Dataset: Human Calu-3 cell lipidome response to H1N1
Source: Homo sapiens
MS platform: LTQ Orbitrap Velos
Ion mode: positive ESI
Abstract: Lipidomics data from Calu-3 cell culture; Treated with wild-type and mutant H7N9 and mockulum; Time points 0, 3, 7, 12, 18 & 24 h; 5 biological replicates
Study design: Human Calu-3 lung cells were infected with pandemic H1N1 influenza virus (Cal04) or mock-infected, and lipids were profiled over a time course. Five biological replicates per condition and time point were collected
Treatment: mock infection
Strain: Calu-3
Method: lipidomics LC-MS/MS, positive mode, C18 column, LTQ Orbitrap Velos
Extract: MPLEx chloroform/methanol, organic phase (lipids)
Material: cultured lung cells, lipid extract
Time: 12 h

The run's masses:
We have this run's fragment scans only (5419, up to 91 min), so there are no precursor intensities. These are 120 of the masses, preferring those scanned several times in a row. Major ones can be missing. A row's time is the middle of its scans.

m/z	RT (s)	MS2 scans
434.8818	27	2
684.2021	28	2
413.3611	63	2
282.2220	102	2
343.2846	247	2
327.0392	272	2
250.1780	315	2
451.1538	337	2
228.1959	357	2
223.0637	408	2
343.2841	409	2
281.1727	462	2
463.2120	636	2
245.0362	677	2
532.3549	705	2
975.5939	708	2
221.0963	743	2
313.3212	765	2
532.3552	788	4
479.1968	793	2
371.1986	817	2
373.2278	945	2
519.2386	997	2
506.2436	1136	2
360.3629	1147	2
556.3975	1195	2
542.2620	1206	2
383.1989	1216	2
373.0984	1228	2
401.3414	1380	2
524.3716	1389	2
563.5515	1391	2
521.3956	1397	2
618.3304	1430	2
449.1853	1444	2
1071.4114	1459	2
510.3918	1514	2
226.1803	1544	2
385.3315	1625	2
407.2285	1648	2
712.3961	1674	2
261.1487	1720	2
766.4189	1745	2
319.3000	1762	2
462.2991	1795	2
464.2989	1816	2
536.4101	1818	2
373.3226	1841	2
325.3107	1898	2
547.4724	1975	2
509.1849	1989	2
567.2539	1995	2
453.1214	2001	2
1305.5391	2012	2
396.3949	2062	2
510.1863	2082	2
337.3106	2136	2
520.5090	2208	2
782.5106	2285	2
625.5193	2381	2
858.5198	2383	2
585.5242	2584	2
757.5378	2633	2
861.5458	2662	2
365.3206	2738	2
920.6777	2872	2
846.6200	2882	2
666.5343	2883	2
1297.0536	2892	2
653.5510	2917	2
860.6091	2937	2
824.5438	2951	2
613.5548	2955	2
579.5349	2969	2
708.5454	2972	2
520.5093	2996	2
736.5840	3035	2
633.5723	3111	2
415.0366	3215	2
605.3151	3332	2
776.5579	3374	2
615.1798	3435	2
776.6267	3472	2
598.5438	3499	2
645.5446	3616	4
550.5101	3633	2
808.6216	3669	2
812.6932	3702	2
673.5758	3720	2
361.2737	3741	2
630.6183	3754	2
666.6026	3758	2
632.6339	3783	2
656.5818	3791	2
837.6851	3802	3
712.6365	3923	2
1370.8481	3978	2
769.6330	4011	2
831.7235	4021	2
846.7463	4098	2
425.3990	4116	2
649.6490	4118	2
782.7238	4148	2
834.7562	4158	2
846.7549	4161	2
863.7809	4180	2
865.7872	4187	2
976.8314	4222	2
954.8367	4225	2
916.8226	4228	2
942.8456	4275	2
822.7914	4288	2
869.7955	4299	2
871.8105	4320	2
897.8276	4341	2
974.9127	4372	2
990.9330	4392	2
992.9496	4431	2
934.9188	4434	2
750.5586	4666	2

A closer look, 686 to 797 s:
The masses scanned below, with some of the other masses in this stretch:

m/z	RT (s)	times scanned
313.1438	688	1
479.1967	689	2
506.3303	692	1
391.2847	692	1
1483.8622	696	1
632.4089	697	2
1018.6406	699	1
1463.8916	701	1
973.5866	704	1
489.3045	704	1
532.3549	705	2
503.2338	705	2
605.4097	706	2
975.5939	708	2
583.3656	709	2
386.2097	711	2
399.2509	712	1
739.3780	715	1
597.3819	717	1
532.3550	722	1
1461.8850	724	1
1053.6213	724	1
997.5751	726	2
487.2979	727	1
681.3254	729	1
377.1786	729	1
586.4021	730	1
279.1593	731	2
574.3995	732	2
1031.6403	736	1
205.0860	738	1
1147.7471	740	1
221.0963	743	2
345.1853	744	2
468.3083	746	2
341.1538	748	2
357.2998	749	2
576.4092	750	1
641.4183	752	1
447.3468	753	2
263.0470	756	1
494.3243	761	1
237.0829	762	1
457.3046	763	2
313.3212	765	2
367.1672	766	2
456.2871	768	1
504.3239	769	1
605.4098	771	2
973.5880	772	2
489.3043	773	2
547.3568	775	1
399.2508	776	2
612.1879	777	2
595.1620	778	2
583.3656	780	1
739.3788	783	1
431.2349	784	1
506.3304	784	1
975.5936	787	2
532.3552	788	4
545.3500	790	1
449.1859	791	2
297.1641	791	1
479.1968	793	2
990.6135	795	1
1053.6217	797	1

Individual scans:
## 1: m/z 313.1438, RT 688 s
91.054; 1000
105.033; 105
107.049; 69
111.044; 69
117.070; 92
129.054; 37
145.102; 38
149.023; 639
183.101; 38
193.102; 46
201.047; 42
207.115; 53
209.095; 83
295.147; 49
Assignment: Ion formula C19H21O4+; adduct and structure open. Confidence 1.00. Likely class: Benzene and substituted derivatives.
Annotated peaks: 209.095 C15H13O+; 193.102 C15H13+; 149.023 C8H5O3+; 117.070 C9H9+; 111.044 C6H7O2+; 107.049 C7H7O+; 105.033 C7H5O+; 91.054 C7H7+

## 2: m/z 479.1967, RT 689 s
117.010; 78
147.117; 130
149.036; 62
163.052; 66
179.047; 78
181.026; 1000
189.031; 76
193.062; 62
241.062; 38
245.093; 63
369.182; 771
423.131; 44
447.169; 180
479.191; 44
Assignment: Mass differences fit CH4O to 447.169. Small ions: 147.117 C11H15+. Formula candidates: C21H37O8P2+ 0.14. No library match.

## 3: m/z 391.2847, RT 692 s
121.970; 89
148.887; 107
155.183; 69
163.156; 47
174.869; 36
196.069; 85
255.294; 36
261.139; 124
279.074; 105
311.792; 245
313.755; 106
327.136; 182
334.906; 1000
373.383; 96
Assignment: Best ion formula, uncertain: C24H39O4+. A better scan would help confirm this. Some main peaks are unassigned, so the spectrum may be mixed.

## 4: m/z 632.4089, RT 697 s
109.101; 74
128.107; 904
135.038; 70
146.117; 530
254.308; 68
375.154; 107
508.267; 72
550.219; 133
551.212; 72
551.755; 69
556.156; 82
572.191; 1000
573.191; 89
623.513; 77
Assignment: Small ions: 146.117 C7H16NO2+, 109.101 C8H13+. No confident formula. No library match.

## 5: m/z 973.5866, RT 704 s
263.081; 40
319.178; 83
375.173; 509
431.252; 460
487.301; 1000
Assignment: Best ion formula, uncertain: C58H87O8P2+. A better scan would help confirm this. Confidence 0.82.
Annotated peaks: 487.301 C36H39O+; 319.178 C12H33O5P2+

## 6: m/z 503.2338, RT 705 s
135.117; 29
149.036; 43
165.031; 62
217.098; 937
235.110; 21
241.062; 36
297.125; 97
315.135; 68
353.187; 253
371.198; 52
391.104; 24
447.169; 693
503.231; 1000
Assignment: Formula candidates: C24H41O7P2+ 0.31. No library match.

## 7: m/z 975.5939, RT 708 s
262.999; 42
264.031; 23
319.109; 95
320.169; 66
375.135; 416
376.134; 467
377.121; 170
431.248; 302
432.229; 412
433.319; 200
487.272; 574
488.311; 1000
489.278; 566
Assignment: Best ion formula, uncertain: C58H87O8P2+. The selected precursor is its M+2 isotope peak. Confidence 0.65.

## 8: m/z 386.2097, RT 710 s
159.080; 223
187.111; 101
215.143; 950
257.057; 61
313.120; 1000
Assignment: Formula candidates: C19H33NO5P+ 0.76. The first would be C19H32NO5P as [M+H]+. Under C19H33NO5P+: fragment formulas: 313.120 C15H22O5P+, 257.057 C11H14O5P+, 215.143 C15H19O+, 187.111 C13H15O+, 159.080 C11H11O+. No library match.

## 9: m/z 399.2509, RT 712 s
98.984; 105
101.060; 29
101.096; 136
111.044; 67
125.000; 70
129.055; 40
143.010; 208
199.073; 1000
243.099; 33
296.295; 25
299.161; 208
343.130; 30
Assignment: Tentative: Tri(butoxyethyl)phosphate (C18H39O7P, [M+H]+), CCCCOCCOP(=O)(OCCOCCCC)OCCOCCCC, or a close isomer. Compound class: Organic acids and derivatives / Organic phosphoric acids and derivatives.
Annotated peaks: 299.161 C12H28O6P+; 243.099 C8H20O6P+; 199.073 C6H16O5P+; 143.010 C2H8O5P+; 125.000 C2H6O4P+; 101.096 C6H13O+; 98.984 H4O4P+

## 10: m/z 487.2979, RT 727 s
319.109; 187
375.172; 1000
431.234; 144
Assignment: Ion C29H44O4P+, likely [M+H]+ of C29H43O4P; structure open. Confidence 0.94. Likely class: Organic phosphoric acids and derivatives.
Structure candidates for C29H43O4P [M+H]+, most likely first: CC(C)(C)c1cc2c(c(C(C)(C)C)c1)OP(=O)(O)Oc1c(cc(C(C)(C)C)cc1C(C)(C)C)C2 48%; CC(C)(C)c1ccc2c(C(C)(C)C)c1Cc1c(C(C)(C)C)ccc(c1C(C)(C)C)OP(=O)(O)O2 4%; COP1(=O)Oc2c(cc(C(C)(C)C)cc2C(C)(C)C)-c2cc(C(C)(C)C)cc(C(C)(C)C)c2O1 4%; CC(C)(C)c1cc2c(c(C(C)(C)C)c1)Cc1c(cc(C(C)(C)C)cc1C(C)(C)C)OP(=O)(O)O2 4%; other 40%
Annotated peaks: 431.234 C25H36O4P+; 375.172 C21H28O4P+; 319.109 C17H20O4P+

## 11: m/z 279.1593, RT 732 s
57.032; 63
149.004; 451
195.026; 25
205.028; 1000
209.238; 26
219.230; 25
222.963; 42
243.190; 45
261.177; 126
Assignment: Ion formula C16H23O4+; adduct and structure open. A better scan would help confirm this. Some main peaks are unassigned, so the spectrum may be mixed.

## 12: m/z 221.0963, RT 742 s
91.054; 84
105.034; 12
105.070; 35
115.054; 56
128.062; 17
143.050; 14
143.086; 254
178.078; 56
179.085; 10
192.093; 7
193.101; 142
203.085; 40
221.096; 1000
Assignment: Ion formula C16H13O+; adduct and structure open. Confidence 1.00.
Annotated peaks: 221.096 precursor; 203.085 C16H11+; 193.101 C15H13+; 178.078 C14H10+•; 143.050 C10H7O+; 115.054 C9H7+; 105.070 C8H9+; 105.034 C7H5O+; 91.054 C7H7+

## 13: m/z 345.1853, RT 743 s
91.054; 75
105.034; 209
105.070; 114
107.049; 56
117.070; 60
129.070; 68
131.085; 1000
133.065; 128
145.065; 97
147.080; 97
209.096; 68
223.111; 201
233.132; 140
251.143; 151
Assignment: Best ion formula, uncertain: C24H25O2+. Confidence 0.84.
Annotated peaks: 251.143 C18H19O+; 233.132 C18H17+; 223.111 C16H15O+; 209.096 C15H13O+; 147.080 C10H11O+; 145.065 C10H9O+; 133.065 C9H9O+; 131.085 C10H11+; 129.070 C10H9+; 117.070 C9H9+; 107.049 C7H7O+; 105.070 C8H9+; 105.034 C7H5O+; 91.054 C7H7+

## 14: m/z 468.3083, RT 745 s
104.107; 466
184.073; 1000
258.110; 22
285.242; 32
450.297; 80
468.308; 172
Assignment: [M+H]+ of LPC 14:0, C22H46NO7P (rule-based lipid annotation).
Annotated peaks: 468.308 precursor; 450.297 C22H45NO6P+; 184.073 C5H15NO4P+; 104.107 C5H14NO+

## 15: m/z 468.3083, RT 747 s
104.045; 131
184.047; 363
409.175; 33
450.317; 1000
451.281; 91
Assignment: Best ion formula, uncertain: C22H47NO7P+. Some main peaks are unassigned, so the spectrum may be mixed.

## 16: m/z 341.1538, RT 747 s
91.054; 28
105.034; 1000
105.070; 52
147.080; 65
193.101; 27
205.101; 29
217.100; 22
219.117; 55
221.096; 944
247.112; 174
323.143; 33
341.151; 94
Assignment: Best ion formula, uncertain: C24H21O2+. Confidence 0.86.
Annotated peaks: 341.151 precursor; 247.112 C18H15O+; 221.096 C16H13O+; 219.117 C17H15+; 147.080 C10H11O+; 105.070 C8H9+; 105.034 C7H5O+

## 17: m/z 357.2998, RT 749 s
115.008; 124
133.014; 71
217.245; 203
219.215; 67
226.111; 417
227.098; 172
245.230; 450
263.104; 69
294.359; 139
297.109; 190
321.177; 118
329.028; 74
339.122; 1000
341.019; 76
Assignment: Best ion formula, uncertain: C21H41O4+. A better scan would help confirm this. Some main peaks are unassigned, so the spectrum may be mixed.

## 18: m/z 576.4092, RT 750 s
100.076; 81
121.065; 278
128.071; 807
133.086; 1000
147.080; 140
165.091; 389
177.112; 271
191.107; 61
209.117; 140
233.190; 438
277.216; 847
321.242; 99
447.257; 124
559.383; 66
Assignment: Ion formula C30H58NO9+; adduct and structure open. Confidence 1.00. Likely class: Benzene and substituted derivatives.
Annotated peaks: 559.383 C30H55O9+; 447.257 C22H39O9+; 277.216 C18H29O2+; 233.190 C16H25O+; 209.117 C12H17O3+; 191.107 C12H15O2+; 177.112 C8H17O4+; 165.091 C10H13O2+; 147.080 C10H11O+; 133.086 C6H13O3+; 121.065 C8H9O+

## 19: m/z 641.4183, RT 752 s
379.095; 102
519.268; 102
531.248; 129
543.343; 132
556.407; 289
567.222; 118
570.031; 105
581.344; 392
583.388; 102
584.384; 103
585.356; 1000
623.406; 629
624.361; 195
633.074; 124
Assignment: Mass differences fit H2O to 623.406, C4H8 to 585.356. Formula candidates: C37H57N2O7+ 0.30. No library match.

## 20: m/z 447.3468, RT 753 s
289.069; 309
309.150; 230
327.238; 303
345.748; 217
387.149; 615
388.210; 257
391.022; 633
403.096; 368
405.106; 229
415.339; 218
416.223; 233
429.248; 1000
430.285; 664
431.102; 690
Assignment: Best ion formula, uncertain: C28H47O4+.

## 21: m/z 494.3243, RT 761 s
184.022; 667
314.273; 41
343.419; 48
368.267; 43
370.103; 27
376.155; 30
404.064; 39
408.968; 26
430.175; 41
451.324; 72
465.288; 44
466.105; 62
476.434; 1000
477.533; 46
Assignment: Best ion formula, uncertain: C24H49NO7P+. A better scan would help confirm this. Some main peaks are unassigned, so the spectrum may be mixed.

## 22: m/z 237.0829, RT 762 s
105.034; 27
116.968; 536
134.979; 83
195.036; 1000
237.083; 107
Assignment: Likely inorganic or metal-containing ion. Confidence 0.93.

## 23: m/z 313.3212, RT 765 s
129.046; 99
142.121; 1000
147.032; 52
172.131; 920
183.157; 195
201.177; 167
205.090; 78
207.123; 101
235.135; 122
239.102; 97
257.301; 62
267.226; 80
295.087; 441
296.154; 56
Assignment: Ion formula C19H41N2O+; adduct and structure open. A better scan would help confirm this.

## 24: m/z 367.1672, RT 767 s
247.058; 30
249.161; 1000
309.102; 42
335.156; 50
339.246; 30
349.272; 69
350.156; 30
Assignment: Best ion formula, uncertain: C24H24NaO2+. This ion alone may not settle the call.

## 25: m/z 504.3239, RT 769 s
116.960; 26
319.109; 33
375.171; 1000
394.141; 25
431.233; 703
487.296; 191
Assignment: Best ion formula, uncertain: C29H47NO4P+. Confidence 0.59.
Structure candidates for C29H43O4P [M+NH4]+, most likely first: CC(C)(C)c1cc2c(c(C(C)(C)C)c1)OP(=O)(O)Oc1c(cc(C(C)(C)C)cc1C(C)(C)C)C2 38%; other 62%
Annotated peaks: 487.296 C29H44O4P+; 431.233 C25H36O4P+; 375.171 C21H28O4P+

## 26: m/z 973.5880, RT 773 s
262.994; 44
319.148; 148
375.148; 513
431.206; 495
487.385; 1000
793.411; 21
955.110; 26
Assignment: Best ion formula, uncertain: C58H87O8P2+. A better scan would help confirm this. Confidence 0.82.
Annotated peaks: 375.148 C17H29O5P2+; 319.148 C25H19+

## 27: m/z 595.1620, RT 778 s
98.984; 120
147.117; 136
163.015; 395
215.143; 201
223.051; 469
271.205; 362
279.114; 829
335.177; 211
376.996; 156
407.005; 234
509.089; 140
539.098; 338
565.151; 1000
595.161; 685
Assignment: Mass differences fit CH2O to 565.151, C4H8 to 539.098. Small ions: 147.117 C11H15+. Formula candidates: C20H36O18P+ 0.11; C25H32NaO15+ 0.09. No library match.

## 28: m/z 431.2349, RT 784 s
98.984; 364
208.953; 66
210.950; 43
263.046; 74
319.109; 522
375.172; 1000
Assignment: Mass differences fit C4H8 to 375.172. Formula candidates: C25H36O4P+ 0.36. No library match.

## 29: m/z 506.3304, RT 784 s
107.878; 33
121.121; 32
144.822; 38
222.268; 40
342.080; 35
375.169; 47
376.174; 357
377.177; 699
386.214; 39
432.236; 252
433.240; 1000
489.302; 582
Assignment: Best ion formula, uncertain: C29H47NO4P+. The selected precursor is its M+2 isotope peak.

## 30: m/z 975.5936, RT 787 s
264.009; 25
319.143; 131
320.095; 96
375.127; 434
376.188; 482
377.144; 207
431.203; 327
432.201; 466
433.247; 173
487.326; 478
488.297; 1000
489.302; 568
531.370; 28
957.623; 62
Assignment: Best ion formula, uncertain: C58H87O8P2+. The selected precursor is its M+2 isotope peak. Confidence 0.64.

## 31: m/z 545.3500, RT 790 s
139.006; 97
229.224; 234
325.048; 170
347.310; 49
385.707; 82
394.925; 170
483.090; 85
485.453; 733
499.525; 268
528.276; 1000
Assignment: Best ion formula, uncertain: C31H50N2O4P+. This ion alone may not settle the call. Some main peaks are unassigned, so the spectrum may be mixed.

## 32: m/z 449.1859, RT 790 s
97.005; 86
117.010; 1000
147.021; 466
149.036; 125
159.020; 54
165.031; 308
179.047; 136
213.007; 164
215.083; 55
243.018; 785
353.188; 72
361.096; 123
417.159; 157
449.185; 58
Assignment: Best ion formula, uncertain: C20H35O7P2+. Confidence 0.58.
Annotated peaks: 449.185 precursor; 417.159 C19H31O6P2+; 361.096 C15H23O6P2+; 353.188 C19H30O4P+; 243.018 C6H13O6P2+; 215.083 C10H16O3P+; 213.007 C5H11O5P2+; 179.047 C6H12O4P+; 165.031 C5H10O4P+; 159.020 C6H8O3P+; 149.036 C5H10O3P+; 147.021 C5H8O3P+; 97.005 CH6O3P+

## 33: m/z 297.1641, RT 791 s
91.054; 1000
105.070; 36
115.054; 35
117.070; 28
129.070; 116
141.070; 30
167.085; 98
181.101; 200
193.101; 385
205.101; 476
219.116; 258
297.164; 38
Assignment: Ion formula C23H21+; adduct and structure open. Confidence 0.94.
Annotated peaks: 297.164 precursor; 219.116 C17H15+; 205.101 C16H13+; 193.101 C15H13+; 181.101 C14H13+; 167.085 C13H11+; 129.070 C10H9+; 91.054 C7H7+

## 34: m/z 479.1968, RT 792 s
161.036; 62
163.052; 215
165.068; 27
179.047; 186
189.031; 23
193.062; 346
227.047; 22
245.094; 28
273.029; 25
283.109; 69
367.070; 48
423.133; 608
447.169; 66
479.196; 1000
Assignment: Best ion formula, uncertain: C21H37O8P2+. Confidence 0.58.
Annotated peaks: 479.196 precursor; 447.169 C20H33O7P2+; 423.133 C17H29O8P2+; 367.070 C13H21O8P2+; 283.109 C14H20O4P+; 273.029 C7H15O7P2+; 245.094 C11H18O4P+; 193.062 C7H14O4P+; 179.047 C6H12O4P+; 165.068 C6H14O3P+; 163.052 C6H12O3P+; 161.036 C6H10O3P+

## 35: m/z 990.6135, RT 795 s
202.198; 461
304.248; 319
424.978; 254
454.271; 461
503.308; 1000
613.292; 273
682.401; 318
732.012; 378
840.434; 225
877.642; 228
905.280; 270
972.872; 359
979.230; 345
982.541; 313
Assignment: Best ion formula, uncertain: C58H90NO8P2+. This ion alone may not settle the call.

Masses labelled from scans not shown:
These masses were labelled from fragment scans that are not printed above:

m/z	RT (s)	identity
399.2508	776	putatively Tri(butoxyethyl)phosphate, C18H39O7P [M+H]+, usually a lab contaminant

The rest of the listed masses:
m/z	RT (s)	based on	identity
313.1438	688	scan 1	C19H21O4+
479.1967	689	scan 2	no label
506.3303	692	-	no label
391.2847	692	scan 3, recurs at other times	tentatively C24H39O4+ (the spectrum may be mixed) (perhaps background, or a peak's tail)
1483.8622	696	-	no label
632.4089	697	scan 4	no label
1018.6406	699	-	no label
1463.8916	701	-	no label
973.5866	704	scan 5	tentatively C58H87O8P2+
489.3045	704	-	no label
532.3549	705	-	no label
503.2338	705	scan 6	no label
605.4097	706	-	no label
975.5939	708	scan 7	perhaps an isotope peak of C58H87O8P2+
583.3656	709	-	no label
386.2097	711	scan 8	no label
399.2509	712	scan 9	tentatively Tri(butoxyethyl)phosphate or an isomer, C18H39O7P [M+H]+, usually a lab contaminant
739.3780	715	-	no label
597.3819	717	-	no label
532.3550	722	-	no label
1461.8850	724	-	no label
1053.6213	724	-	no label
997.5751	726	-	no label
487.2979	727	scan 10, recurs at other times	probably C29H43O4P [M+H]+ (perhaps background, or a peak's tail)
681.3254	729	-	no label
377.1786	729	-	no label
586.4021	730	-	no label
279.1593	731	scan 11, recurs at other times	probably C16H23O4+ (the spectrum may be mixed) (perhaps background, or a peak's tail)
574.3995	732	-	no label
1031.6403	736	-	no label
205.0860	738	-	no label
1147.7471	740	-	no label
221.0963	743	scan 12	C16H13O+
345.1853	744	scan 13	tentatively C24H25O2+
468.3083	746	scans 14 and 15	LPC 14:0, C22H46NO7P [M+H]+
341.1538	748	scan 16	tentatively C24H21O2+
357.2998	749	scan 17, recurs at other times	tentatively C21H41O4+ (the spectrum may be mixed) (perhaps background, or a peak's tail)
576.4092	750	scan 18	C30H58NO9+
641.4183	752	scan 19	no label
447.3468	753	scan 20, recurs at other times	tentatively C28H47O4+ (perhaps background, or a peak's tail)
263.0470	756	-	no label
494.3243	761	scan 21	tentatively C24H49NO7P+ (the spectrum may be mixed)
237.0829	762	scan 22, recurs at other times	probably an inorganic or metal-containing ion (perhaps background, or a peak's tail)
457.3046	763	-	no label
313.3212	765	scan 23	probably C19H41N2O+
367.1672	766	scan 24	tentatively C24H24NaO2+
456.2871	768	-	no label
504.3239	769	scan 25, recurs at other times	tentatively C29H47NO4P+ (perhaps background, or a peak's tail)
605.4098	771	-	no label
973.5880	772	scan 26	tentatively C58H87O8P2+
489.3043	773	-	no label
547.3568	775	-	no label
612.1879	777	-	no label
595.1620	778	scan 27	no label
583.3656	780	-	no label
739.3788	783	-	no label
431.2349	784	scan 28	no label
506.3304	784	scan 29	perhaps an isotope peak of C29H47NO4P+
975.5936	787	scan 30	perhaps an isotope peak of C58H87O8P2+
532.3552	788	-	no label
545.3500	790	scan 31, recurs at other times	tentatively C31H50N2O4P+ (the spectrum may be mixed) (perhaps background, or a peak's tail)
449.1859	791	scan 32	tentatively C20H35O7P2+
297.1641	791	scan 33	C23H21+
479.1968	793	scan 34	tentatively C21H37O8P2+
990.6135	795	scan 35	tentatively C58H90NO8P2+
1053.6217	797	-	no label